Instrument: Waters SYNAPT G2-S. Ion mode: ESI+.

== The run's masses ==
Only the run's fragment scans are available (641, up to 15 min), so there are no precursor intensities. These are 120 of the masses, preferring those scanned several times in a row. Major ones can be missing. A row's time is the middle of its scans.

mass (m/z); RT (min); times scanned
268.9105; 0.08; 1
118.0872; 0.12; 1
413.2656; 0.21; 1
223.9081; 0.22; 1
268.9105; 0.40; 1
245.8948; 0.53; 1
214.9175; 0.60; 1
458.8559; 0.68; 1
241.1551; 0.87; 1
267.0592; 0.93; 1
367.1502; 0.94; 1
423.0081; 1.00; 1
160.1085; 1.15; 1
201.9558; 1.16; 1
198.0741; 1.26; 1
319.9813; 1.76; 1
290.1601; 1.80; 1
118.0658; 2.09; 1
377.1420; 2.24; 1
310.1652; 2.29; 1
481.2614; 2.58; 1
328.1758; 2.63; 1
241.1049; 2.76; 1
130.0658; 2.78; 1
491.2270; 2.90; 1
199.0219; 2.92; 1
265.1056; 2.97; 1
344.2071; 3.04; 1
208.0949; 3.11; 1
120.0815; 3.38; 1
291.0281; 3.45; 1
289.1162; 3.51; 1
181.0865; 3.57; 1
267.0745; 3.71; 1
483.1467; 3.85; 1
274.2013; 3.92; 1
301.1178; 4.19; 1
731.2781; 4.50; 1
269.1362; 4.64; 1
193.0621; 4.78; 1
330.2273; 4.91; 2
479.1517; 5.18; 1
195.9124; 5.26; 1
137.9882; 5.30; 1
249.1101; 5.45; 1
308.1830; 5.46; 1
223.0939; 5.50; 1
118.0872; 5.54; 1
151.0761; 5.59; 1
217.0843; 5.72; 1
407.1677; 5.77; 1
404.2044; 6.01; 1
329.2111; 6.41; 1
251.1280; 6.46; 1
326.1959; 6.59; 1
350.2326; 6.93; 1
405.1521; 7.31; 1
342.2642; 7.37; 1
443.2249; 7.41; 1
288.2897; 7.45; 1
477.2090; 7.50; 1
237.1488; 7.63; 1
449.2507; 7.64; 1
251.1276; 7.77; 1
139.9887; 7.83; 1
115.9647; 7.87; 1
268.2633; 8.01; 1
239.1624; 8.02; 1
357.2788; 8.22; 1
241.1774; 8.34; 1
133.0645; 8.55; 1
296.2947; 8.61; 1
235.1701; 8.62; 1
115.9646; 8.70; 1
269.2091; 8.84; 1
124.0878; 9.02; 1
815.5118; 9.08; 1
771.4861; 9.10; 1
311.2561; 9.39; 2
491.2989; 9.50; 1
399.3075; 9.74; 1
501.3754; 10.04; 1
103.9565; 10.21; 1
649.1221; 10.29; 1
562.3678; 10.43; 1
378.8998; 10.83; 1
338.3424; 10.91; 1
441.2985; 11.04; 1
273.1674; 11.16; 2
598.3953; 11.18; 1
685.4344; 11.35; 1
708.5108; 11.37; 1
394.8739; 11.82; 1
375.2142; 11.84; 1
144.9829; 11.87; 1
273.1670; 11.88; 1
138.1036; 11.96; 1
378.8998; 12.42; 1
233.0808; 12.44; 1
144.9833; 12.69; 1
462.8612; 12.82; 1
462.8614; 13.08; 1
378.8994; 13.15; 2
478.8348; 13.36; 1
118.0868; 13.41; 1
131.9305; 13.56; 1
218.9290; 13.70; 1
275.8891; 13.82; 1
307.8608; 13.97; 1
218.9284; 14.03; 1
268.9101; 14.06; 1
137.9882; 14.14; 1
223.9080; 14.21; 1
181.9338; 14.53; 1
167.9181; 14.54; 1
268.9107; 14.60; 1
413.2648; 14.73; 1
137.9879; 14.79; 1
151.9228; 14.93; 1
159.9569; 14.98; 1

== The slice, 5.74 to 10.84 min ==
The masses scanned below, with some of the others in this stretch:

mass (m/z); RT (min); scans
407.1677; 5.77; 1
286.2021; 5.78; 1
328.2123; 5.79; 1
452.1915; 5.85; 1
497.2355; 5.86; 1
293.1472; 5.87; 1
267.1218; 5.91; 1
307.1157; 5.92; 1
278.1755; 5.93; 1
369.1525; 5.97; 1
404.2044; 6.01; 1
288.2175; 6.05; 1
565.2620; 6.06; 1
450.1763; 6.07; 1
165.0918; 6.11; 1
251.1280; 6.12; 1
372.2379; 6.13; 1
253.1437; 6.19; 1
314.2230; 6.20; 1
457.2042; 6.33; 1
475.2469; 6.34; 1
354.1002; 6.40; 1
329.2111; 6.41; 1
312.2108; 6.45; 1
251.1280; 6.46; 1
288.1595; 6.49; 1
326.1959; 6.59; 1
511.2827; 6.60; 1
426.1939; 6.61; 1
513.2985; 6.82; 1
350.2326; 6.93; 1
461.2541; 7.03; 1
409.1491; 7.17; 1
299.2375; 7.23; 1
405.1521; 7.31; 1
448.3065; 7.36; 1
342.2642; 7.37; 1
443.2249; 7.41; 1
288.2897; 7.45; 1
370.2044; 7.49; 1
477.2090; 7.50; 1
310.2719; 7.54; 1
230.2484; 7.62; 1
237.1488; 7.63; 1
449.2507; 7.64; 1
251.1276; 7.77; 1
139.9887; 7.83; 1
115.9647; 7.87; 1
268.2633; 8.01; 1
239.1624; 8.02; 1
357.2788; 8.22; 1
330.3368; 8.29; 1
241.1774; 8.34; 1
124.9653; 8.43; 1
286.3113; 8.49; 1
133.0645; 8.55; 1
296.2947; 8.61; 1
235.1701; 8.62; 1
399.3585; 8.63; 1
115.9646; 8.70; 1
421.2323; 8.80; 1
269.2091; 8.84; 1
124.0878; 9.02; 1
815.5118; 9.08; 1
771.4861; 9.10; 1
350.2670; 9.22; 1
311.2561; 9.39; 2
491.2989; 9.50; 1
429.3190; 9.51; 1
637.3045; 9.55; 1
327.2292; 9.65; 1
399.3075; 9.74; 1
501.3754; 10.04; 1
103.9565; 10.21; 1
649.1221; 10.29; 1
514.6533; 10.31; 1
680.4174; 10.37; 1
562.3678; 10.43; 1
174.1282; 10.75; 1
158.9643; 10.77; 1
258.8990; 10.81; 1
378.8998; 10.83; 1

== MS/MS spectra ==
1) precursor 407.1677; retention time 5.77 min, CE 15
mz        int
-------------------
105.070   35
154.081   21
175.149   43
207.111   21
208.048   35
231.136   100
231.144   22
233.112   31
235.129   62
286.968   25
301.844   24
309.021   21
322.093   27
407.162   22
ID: Losses from the precursor: C6H8O6 to 231.136. Best ion formula, uncertain: C19H28NaO8+. This ion alone may not settle the call.

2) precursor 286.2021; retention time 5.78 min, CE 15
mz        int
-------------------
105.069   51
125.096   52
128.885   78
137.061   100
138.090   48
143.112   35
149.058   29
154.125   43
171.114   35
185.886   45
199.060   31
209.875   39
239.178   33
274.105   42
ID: Fragment formulas: 138.090 C8H12NO+, 125.096 C8H13O+, 105.069 C8H9+. Best ion formula, uncertain: C15H28NO4+. Some main peaks are unassigned, so the spectrum may be mixed.

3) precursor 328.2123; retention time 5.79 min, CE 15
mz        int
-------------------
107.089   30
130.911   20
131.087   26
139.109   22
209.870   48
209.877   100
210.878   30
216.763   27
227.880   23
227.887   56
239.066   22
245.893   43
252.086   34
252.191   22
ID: Best ion formula, uncertain: C17H30NO5+. This ion alone may not settle the call. Some main peaks are unassigned, so the spectrum may be mixed.

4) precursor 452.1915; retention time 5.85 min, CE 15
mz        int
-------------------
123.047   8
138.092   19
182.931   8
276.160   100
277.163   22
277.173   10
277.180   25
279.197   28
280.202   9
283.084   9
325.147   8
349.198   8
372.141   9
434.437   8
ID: Losses from the precursor: C6H8O6 to 276.160. Assigned ions: 279.197 C17H27O3+, 277.180 C17H25O3+, 276.160 C16H22NO3+, 138.092 C8H12NO+. Best ion formula, uncertain: C22H30NO9+. (p = 0.54)

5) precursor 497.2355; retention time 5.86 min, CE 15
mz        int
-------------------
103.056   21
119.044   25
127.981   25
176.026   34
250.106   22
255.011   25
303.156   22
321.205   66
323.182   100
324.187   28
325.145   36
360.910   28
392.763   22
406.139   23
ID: Losses from the precursor: C6H8O6 to 321.205. Best ion formula, uncertain: C25H37O10+. This ion alone may not settle the call. Some main peaks are unassigned, so the spectrum may be mixed.

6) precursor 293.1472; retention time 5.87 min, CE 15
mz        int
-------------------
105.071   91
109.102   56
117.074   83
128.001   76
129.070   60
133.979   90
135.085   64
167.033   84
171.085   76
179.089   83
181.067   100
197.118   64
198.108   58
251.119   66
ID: Composition C13H22N2NaO4+; not identified further. This scan alone may not settle the call. Some main peaks are unassigned, so the spectrum may be mixed.

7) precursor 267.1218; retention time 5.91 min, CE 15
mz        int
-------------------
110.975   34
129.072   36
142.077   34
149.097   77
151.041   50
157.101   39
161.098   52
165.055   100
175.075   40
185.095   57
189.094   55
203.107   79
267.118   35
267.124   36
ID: Losses from the precursor: CH2O2 + H2O to 203.107. Assigned product ions: 203.107 C13H15O2+, 185.095 C13H13O+, 175.075 C11H11O2+, 165.055 C9H9O3+, 157.101 C12H13+, 149.097 C10H13O+. Composition C14H19O5+; not identified further.

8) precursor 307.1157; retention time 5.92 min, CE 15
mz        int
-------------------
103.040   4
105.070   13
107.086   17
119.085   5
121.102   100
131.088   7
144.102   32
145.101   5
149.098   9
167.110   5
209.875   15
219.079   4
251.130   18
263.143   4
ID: Fragment formulas: 121.102 C9H13+, 107.086 C8H11+. Best ion formula, uncertain: C14H20NaO6+. (p = 0.63)

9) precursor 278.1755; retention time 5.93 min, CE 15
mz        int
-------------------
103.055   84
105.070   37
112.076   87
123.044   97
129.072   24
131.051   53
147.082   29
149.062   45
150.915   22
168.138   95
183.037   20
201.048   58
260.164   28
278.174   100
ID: Fragment formulas: 168.138 C10H18NO+, 123.044 C7H7O2+. Composition C16H24NO3+; not identified further. (p = 0.94)

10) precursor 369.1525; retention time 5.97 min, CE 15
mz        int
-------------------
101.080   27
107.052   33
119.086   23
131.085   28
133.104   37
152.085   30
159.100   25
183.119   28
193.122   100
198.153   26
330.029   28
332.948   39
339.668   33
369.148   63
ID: Losses from the precursor: C6H8O6 to 193.122. Low-mass fragments fit 119.086 C9H11+.

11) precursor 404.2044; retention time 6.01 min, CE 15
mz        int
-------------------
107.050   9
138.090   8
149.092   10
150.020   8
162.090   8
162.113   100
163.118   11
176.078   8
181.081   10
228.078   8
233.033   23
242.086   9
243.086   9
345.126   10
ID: No annotation.

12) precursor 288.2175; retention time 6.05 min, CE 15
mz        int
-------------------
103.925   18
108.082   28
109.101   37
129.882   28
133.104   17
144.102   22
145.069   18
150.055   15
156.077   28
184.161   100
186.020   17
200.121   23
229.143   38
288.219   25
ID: Losses from the precursor: C3H9N to 229.143. Best ion formula, uncertain: C15H30NO4+. This scan alone may not settle the call. Some main peaks are unassigned, so the spectrum may be mixed.

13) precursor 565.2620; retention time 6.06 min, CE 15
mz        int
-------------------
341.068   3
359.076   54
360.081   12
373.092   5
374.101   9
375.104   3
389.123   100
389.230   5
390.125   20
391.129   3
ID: Best ion formula, uncertain: C27H42NaO11+. This scan alone may not settle the call. (p = 0.79)

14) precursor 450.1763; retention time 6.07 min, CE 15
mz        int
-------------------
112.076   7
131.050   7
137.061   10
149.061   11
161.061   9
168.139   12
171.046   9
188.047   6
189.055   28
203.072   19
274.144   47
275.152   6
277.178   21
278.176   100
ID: Losses from the precursor: C6H8O6 to 274.144. Best ion formula, uncertain: C22H28NO9+. This scan alone may not settle the call. (p = 0.89)

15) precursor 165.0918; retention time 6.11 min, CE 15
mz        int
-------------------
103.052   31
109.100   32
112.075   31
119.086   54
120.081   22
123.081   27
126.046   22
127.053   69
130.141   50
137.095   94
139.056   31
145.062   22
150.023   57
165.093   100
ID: Losses from the precursor: C2H2O to 123.081, CH2O2 to 119.086. Low-mass fragments fit 119.086 C9H11+.

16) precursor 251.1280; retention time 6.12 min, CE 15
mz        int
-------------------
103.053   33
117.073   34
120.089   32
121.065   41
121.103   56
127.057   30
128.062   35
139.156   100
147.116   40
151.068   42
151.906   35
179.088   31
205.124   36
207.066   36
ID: Losses from the precursor: CH2O2 to 205.124. Fragment formulas: 207.066 C11H11O4+, 205.124 C13H17O2+, 147.116 C11H15+, 121.065 C8H9O+. Best ion formula, uncertain: C14H19O4+. Some main peaks are unassigned, so the spectrum may be mixed.

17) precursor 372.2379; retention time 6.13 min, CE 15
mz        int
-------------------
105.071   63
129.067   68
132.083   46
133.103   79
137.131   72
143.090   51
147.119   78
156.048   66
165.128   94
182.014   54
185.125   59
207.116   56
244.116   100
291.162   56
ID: Composition C19H34NO6+; not identified further. This scan alone may not settle the call. Some main peaks are unassigned, so the spectrum may be mixed.

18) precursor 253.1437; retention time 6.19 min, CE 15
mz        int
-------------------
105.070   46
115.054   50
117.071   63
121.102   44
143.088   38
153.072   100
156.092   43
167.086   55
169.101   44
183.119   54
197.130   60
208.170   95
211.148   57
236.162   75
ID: Losses from the precursor: C5H8O4 to 121.102. Best ion formula, uncertain: C14H21O4+. This scan alone may not settle the call. Some main peaks are unassigned, so the spectrum may be mixed.

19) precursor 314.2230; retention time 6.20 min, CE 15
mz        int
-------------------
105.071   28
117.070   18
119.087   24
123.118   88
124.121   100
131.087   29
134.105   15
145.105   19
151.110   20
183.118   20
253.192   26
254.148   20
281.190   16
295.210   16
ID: Low-mass fragments fit 123.118 C9H15+, 117.070 C9H9+, 105.071 C8H9+.

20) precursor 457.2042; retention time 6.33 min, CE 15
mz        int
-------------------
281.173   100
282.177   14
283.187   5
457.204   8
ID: Likely metal adduct ion. (p = 0.64)

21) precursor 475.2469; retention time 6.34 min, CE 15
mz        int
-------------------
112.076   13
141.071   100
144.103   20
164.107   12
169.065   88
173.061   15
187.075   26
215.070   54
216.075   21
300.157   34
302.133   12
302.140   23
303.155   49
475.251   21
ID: C22H39N2O7S+; most likely C22H38N2O7S as [M+H]+. No structure assigned. This scan alone may not settle the call. (p = 0.76).
Ranked candidates for C22H38N2O7S [M+H]+: CCCCCC=CC(CC(=O)OC(CC(=O)[O-])C[N+](C)(C)C)SCC(NC(C)=O)C(=O)O (in silico), p=0.12; none of these, p=0.88

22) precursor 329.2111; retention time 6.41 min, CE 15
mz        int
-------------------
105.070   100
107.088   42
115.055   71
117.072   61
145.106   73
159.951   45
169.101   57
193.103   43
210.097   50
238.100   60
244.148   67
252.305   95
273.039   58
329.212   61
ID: Assigned product ions: 169.101 C13H13+, 115.055 C9H7+, 105.070 C8H9+. Best ion formula, uncertain: C21H29O3+. Some main peaks are unassigned, so the spectrum may be mixed.

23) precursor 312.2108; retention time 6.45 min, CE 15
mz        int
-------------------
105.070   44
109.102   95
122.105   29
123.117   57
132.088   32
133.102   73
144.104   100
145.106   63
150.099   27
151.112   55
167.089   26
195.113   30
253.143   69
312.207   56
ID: Low-mass fragments fit 133.102 C10H13+, 123.117 C9H15+, 109.102 C8H13+, 105.070 C8H9+.

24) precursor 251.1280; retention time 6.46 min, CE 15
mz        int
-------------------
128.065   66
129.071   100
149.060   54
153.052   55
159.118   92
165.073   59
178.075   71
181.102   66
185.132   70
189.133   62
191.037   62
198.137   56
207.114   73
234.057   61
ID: Fragment formulas: 159.118 C12H15+, 149.060 C9H9O2+, 129.071 C10H9+. Best ion formula, uncertain: C14H19O4+. Some main peaks are unassigned, so the spectrum may be mixed.

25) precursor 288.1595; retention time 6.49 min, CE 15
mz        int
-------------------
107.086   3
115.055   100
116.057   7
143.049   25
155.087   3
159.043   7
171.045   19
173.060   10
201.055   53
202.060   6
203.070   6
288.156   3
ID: Composition C17H22NO3+; not identified further. This scan alone may not settle the call. (p = 0.90)

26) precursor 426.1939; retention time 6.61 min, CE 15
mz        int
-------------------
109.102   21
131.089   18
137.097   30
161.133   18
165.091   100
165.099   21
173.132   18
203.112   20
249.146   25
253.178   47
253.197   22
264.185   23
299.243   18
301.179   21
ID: Low-mass fragments fit 161.133 C12H17+, 137.097 C9H13O+, 109.102 C8H13+.

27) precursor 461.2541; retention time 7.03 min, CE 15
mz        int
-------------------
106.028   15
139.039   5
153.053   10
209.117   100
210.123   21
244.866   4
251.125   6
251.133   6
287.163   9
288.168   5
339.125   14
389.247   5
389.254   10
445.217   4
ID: Fragment formulas: 287.163 C18H23O3+, 209.117 C12H17O3+, 139.039 C7H7O3+. Best ion formula, uncertain: C26H37O7+. (p = 0.80)

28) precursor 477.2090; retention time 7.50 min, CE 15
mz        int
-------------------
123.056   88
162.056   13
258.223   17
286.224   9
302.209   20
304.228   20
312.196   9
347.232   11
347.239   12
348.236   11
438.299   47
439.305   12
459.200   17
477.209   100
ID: Losses from the precursor: H2O to 459.200.

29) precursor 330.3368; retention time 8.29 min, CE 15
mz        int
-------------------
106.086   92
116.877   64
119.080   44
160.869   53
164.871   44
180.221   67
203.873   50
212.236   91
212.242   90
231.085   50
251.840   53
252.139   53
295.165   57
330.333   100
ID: Best ion formula, uncertain: C20H44NO2+. Some main peaks are unassigned, so the spectrum may be mixed.

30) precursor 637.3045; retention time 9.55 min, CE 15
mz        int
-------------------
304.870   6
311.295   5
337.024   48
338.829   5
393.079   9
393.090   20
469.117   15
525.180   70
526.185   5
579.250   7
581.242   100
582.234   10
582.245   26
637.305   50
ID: Losses from the precursor: C4H8 to 581.242. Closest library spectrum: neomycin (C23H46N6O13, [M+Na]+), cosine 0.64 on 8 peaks; too weak to name it.

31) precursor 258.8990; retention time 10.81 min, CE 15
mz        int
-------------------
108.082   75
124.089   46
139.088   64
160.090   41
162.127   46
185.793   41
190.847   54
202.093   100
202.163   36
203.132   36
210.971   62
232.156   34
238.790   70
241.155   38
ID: Unknown. The spectrum may be mixed.

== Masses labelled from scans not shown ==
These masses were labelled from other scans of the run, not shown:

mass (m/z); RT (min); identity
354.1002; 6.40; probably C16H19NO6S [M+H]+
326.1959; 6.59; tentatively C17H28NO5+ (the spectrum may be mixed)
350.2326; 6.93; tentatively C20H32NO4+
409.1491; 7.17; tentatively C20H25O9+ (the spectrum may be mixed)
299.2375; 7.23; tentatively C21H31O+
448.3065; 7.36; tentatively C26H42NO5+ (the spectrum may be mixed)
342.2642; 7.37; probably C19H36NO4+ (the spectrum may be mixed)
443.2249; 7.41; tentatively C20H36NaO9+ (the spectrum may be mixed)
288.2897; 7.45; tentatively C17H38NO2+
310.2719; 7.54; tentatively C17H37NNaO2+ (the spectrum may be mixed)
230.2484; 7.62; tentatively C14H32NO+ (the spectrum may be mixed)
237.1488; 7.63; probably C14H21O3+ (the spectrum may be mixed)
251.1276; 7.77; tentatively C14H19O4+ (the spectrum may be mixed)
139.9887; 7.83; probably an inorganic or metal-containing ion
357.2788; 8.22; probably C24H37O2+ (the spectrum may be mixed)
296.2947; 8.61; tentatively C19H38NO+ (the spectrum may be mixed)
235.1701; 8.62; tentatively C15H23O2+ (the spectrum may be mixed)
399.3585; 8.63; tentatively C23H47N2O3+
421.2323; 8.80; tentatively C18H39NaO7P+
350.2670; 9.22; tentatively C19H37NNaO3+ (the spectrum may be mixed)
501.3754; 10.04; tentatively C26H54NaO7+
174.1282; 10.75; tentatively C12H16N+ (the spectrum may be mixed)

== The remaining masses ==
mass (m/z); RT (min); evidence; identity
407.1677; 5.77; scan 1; tentatively C19H28NaO8+
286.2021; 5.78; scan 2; tentatively C15H28NO4+ (the spectrum may be mixed)
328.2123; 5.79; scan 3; tentatively C17H30NO5+ (the spectrum may be mixed)
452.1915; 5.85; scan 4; tentatively C22H30NO9+
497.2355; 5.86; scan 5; tentatively C25H37O10+ (the spectrum may be mixed)
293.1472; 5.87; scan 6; probably C13H22N2NaO4+ (the spectrum may be mixed)
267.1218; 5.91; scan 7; probably C14H19O5+
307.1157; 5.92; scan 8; tentatively C14H20NaO6+
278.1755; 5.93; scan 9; C16H24NO3+
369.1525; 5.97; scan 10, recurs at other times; no label (perhaps background, or a peak's tail)
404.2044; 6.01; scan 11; no label
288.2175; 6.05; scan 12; tentatively C15H30NO4+ (the spectrum may be mixed)
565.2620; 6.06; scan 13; tentatively C27H42NaO11+
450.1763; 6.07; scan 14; tentatively C22H28NO9+
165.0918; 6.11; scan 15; no label
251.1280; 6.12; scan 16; tentatively C14H19O4+ (the spectrum may be mixed)
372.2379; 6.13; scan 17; probably C19H34NO6+ (the spectrum may be mixed)
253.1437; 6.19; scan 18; tentatively C14H21O4+ (the spectrum may be mixed)
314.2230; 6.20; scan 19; no label
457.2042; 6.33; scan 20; probably a metal adduct ion
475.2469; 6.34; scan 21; probably C22H38N2O7S [M+H]+
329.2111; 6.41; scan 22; tentatively C21H29O3+ (the spectrum may be mixed)
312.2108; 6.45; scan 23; no label
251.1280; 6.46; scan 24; tentatively C14H19O4+ (the spectrum may be mixed)
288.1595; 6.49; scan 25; probably C17H22NO3+
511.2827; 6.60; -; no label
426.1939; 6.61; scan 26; no label
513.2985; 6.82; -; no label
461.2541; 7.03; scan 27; tentatively C26H37O7+
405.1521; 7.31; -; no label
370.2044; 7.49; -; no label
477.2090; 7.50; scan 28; no label
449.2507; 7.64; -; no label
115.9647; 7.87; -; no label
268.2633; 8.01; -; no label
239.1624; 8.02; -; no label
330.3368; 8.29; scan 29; tentatively C20H44NO2+ (the spectrum may be mixed)
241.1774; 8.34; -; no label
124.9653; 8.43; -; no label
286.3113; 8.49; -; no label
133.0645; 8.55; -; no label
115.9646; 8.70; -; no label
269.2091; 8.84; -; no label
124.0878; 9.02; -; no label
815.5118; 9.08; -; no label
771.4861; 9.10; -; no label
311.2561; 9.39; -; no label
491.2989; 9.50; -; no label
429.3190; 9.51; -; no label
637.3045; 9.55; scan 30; no label
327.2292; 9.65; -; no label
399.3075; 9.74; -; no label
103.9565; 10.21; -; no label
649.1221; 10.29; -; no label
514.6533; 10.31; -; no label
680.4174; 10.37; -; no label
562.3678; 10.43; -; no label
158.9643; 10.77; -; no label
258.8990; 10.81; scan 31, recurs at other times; no label (perhaps background, or a peak's tail)
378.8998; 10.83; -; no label